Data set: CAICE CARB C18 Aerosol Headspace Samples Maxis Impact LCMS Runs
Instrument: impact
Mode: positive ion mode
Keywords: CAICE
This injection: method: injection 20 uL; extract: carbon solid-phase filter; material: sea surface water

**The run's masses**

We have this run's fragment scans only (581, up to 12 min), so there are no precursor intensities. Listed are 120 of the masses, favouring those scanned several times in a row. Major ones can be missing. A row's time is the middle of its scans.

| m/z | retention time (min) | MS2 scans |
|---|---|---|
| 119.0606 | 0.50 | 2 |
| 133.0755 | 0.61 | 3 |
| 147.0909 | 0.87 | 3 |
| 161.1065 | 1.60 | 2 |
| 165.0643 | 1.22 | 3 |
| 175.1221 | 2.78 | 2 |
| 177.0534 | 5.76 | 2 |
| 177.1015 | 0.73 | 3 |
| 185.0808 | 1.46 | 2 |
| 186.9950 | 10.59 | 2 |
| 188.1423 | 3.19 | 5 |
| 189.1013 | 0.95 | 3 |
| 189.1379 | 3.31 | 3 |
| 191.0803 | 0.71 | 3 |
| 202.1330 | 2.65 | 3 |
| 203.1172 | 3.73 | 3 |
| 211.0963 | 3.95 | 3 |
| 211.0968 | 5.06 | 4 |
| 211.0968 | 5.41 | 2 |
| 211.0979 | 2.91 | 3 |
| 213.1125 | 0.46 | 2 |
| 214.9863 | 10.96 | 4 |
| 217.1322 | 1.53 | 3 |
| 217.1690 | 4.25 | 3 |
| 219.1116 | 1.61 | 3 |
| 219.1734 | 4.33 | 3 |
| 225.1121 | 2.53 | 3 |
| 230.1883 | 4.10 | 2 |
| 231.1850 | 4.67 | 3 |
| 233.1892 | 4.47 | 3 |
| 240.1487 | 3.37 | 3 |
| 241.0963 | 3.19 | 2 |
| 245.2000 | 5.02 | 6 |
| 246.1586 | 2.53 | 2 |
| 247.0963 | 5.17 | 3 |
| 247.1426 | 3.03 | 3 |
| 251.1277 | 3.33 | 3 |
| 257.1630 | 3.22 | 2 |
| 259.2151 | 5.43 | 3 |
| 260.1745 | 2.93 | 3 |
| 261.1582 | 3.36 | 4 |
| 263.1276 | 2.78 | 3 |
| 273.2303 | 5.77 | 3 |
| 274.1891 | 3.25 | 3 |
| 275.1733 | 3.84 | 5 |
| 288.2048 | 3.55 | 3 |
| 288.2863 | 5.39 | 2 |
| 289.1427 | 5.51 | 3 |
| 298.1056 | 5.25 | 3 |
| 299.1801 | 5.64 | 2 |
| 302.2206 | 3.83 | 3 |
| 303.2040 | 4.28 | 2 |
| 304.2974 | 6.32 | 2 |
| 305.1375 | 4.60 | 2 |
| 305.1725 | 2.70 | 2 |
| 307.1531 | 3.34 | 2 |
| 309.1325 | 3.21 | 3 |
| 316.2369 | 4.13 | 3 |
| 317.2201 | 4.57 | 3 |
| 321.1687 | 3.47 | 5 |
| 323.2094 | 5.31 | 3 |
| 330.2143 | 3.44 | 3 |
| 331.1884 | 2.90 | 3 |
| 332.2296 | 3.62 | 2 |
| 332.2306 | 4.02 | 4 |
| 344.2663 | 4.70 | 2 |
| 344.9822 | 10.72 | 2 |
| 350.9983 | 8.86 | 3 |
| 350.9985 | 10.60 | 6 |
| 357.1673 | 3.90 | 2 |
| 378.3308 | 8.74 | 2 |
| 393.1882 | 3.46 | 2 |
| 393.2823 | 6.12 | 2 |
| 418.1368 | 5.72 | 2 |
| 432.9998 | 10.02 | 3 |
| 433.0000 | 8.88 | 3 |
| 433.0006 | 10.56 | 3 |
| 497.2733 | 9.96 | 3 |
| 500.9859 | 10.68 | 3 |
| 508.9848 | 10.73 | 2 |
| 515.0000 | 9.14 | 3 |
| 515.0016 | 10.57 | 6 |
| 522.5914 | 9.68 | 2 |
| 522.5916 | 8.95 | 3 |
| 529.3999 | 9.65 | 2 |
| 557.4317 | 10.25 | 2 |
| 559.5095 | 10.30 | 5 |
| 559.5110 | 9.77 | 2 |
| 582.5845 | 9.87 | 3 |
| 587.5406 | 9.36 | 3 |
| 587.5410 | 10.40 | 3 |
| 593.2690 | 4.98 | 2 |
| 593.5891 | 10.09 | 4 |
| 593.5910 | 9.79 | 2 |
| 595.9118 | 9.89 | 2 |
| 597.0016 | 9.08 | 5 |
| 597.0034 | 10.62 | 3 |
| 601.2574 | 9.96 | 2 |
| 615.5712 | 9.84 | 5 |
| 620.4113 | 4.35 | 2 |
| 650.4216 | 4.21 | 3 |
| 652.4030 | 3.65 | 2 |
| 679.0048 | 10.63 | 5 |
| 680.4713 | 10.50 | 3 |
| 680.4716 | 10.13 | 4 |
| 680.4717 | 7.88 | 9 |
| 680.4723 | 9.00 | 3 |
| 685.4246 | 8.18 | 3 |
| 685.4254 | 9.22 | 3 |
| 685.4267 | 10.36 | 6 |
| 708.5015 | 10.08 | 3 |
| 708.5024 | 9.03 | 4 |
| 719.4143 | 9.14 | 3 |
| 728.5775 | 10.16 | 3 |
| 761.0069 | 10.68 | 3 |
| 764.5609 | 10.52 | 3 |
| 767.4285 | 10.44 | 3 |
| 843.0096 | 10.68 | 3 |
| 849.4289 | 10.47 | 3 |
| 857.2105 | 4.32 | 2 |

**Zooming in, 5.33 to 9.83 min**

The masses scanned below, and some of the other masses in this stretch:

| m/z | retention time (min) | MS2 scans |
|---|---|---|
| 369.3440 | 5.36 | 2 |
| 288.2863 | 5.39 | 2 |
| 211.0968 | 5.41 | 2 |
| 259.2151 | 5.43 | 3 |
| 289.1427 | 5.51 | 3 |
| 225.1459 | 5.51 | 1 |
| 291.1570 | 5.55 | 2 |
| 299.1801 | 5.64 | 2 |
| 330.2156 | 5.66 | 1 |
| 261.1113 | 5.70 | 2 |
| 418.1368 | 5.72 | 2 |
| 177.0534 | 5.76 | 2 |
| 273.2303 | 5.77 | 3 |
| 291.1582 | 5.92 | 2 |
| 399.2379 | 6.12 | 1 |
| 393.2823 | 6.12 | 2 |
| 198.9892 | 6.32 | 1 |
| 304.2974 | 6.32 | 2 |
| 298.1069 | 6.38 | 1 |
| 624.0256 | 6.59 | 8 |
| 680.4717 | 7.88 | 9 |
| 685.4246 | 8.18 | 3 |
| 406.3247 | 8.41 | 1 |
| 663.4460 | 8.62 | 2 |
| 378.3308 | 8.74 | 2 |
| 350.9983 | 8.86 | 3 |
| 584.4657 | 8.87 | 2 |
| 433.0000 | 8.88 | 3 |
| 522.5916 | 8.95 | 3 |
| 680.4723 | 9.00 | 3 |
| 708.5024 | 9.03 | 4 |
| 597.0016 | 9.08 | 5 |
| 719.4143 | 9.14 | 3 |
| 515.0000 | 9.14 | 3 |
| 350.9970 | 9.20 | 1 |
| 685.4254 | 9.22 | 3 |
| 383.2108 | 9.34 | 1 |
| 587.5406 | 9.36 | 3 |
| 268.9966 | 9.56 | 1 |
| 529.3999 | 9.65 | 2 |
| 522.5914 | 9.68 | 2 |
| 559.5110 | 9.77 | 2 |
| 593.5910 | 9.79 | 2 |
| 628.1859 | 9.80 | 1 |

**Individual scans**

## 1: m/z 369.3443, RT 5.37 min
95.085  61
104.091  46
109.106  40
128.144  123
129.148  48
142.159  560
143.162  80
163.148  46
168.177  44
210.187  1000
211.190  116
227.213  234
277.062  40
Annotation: Fragments with one fitting formula: 142.159 C9H20N+, 128.144 C8H18N+. Ranked ion formulas (unconfirmed): C22H45N2O2+ 0.41. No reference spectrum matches.

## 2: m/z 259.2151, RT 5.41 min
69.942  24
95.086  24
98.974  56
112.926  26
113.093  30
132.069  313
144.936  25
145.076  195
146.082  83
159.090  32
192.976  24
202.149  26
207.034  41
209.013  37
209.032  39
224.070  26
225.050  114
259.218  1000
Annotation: Ion formula probably C17H27N2+. A better scan would help confirm this.
Structure candidates for C17H26N2 [M+H]+, most likely first:
- 2-decyl-1H-benzimidazole, CCCCCCCCCCc1nc2ccccc2[nH]1: 24%
- not listed: 76%
Peak assignments:
- 95.086 C7H11+ (C10H16N2 lost)
- 145.076 C9H9N2+ (C8H18 lost)
- 159.090 C10H11N2+ (C7H16 lost)
- 259.218 C17H27N2+ (precursor)

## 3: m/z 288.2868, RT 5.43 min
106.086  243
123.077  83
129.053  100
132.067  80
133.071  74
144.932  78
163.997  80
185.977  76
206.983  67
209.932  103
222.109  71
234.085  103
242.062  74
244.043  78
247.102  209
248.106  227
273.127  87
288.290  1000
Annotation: Ion formula probably C17H38NO2+. A better scan would help confirm this.

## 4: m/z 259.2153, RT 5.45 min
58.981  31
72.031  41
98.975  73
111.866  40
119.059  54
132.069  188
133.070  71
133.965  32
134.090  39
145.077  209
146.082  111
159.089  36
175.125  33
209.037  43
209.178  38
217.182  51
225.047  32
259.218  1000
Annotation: Ion formula probably C17H27N2+. A better scan would help confirm this.

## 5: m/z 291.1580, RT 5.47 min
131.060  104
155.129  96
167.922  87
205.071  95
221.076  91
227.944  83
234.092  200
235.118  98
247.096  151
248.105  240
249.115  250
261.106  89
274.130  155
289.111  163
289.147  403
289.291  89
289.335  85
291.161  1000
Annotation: Precursor loses C3H6 to 249.115. Ranked ion formulas (unconfirmed): C18H19N4+ 0.72. The first would be C18H18N4 as [M+H]+. If C18H19N4+: assigned product ions: 249.115 C15H13N4+, 247.096 C15H11N4+, 131.060 C8H7N2+. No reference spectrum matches.

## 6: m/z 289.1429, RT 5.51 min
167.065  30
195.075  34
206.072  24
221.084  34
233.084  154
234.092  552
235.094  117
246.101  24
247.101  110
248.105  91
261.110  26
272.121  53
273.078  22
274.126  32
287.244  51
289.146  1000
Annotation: Likely formula C18H16N4 ([M+H]+, ion C18H17N4+).
Peak assignments:
- 206.072 C13H8N3+ (C5H9N lost)
- 221.084 C13H9N4+ (C5H8 lost)
- 233.084 C14H9N4+ (C4H8 lost)
- 246.101 C16H12N3+ (C2H5N lost)
- 272.121 C18H14N3+ (NH3 lost)
- 289.146 C18H17N4+ (precursor)

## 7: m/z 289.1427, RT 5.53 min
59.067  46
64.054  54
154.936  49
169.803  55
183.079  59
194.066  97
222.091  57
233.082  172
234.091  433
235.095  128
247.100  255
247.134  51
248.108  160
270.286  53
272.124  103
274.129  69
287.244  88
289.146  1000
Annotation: Likely formula C18H16N4 ([M+H]+, ion C18H17N4+). A better scan would help confirm this.
Peak assignments:
- 233.082 C14H9N4+ (C4H8 lost)
- 247.100 C15H11N4+ (C3H6 lost)
- 289.146 C18H17N4+ (precursor)

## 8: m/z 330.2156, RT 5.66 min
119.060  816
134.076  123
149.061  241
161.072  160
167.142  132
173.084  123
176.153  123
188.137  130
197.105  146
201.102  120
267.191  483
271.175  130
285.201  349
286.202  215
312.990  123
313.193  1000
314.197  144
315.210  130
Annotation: Ranked ion formulas (unconfirmed): C19H28N3O2+ 0.23. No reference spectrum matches.

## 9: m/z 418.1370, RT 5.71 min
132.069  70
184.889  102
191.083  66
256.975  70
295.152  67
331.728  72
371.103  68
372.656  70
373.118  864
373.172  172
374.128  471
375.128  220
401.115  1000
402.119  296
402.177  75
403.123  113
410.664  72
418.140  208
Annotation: Precursor loses NH3 to 401.115, CH3NO to 373.118. Formula: undetermined. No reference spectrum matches.

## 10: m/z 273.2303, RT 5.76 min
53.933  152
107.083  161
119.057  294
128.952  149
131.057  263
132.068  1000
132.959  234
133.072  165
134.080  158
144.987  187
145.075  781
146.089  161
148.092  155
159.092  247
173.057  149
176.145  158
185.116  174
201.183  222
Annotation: Ion formula probably C18H29N2+. A better scan would help confirm this.

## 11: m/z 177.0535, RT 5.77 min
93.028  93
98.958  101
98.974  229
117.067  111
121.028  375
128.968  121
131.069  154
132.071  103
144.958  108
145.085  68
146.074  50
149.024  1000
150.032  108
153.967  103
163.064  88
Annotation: Ion formula probably C10H9O3+.
Peak assignments:
- 121.028 C7H5O2+ (C3H4O lost)
- 149.024 C8H5O3+ (C2H4 lost)

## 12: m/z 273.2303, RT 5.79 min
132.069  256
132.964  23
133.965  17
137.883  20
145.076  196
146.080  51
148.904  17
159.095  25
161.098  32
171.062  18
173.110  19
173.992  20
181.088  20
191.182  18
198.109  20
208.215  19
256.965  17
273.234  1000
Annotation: Ion formula probably C18H29N2+. A better scan would help confirm this.
Structure candidates for C18H28N2 [M+H]+, most likely first:
- 2-undecyl-1H-benzimidazole, CCCCCCCCCCCc1nc2ccccc2[nH]1: 32%
- not listed: 68%
Peak assignments:
- 145.076 C9H9N2+ (C9H20 lost)
- 273.234 C18H29N2+ (precursor)

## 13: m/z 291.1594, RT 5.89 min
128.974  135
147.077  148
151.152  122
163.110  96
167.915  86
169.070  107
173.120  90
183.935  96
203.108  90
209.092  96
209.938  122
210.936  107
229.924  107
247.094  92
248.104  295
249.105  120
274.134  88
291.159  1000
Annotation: Precursor loses NH3 to 274.134. Formula: undetermined. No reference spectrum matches.

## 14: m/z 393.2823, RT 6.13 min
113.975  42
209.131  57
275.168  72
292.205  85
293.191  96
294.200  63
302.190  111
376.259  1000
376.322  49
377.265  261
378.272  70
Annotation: Tentatively CC(C)(C)C(=O)Nc1cc(NC(=O)C(C)(C)C)cc(NC(=O)C(C)(C)C)c1 (C21H33N3O3, [M+NH4]+).
Structure candidates for C21H33N3O3 [M+NH4]+, most likely first:
- CC(C)(C)C(=O)Nc1cc(NC(=O)C(C)(C)C)cc(NC(=O)C(C)(C)C)c1: 60%
- N-[3,5-bis(2-methylbutanoylamino)phenyl]-2-methylbutanamide, CCC(C)C(=O)Nc1cc(NC(=O)C(C)CC)cc(NC(=O)C(C)CC)c1: 5%
- not listed: 35%
Peak assignments:
- 292.205 C16H26N3O2+ (C5H11NO lost)
- 294.200 C19H24N3+
- 376.259 C21H34N3O3+ (NH3 lost)

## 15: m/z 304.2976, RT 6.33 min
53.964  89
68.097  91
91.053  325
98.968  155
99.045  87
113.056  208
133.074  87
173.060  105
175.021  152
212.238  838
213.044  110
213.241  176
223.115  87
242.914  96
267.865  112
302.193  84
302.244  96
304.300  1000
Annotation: Tentatively Benzododecinium, CCCCCCCCCCCC[N+](C)(C)Cc1ccccc1 or a related isomer (C21H38N, [M]+).

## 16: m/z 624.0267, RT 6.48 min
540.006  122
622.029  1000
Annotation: Likely inorganic or metal-containing ion. A better scan would help confirm this.

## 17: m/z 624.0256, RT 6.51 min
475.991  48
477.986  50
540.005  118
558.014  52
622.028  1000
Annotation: Likely inorganic or metal-containing ion. A better scan would help confirm this.

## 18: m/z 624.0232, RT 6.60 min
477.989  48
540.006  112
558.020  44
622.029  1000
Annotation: Likely inorganic or metal-containing ion. A better scan would help confirm this.

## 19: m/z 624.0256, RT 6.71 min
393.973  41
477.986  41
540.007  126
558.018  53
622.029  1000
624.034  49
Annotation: Likely inorganic or metal-containing ion. A better scan would help confirm this.

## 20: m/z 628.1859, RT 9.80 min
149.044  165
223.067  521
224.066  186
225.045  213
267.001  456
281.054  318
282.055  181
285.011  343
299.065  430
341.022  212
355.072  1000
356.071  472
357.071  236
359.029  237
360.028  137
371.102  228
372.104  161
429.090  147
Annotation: Level 4: C27H34NO16+.
Peak assignments:
- 149.044 C5H9O5+
- 356.071 C7H18NO15+

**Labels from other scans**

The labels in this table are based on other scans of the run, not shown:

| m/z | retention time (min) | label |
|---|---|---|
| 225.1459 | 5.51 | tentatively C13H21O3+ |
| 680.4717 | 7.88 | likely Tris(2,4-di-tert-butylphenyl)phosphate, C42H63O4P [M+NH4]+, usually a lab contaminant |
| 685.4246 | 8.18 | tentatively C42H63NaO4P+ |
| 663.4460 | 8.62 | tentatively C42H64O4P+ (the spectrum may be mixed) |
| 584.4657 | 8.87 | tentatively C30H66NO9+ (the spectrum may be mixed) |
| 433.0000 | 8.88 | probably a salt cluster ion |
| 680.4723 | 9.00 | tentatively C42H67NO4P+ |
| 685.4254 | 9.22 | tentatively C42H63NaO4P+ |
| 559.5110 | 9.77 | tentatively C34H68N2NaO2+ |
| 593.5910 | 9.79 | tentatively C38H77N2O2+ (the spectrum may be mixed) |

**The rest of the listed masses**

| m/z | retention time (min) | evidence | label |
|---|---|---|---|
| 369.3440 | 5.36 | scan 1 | unknown |
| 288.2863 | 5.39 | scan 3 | tentatively C17H38NO2+ |
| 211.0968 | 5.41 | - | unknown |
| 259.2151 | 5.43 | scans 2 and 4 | tentatively C17H27N2+ |
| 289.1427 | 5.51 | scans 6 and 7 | probably C18H16N4 [M+H]+ |
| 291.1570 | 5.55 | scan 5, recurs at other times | unknown (perhaps background, or a peak's tail) |
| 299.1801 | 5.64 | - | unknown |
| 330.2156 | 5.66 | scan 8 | unknown |
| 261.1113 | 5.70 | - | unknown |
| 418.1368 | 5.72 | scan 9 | unknown |
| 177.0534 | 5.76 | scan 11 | tentatively C10H9O3+ |
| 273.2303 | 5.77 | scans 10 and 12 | tentatively C18H29N2+ |
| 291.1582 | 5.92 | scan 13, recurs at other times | unknown (perhaps background, or a peak's tail) |
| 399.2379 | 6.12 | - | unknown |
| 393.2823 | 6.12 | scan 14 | tentatively CC(C)(C)C(=O)Nc1cc(NC(=O)C(C)(C)C)cc(NC(=O)C(C)(C)C)c1, C21H33N3O3 [M+NH4]+, usually a lab contaminant |
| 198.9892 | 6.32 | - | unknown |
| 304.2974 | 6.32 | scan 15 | tentatively Benzododecinium or an isomer, C21H38N [M]+, usually a lab contaminant |
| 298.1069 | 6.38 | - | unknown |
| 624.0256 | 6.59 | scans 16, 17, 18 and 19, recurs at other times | probably an inorganic or metal-containing ion (perhaps background, or a peak's tail) |
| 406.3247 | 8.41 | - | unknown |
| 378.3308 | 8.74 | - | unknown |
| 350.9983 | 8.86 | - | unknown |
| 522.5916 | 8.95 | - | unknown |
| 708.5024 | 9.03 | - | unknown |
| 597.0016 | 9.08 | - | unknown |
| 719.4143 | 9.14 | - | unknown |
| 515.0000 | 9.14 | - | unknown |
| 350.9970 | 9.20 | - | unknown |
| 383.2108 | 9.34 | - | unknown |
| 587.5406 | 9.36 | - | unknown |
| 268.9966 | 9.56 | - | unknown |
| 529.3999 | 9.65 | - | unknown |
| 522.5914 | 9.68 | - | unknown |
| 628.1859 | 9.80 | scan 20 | C27H34NO16+ |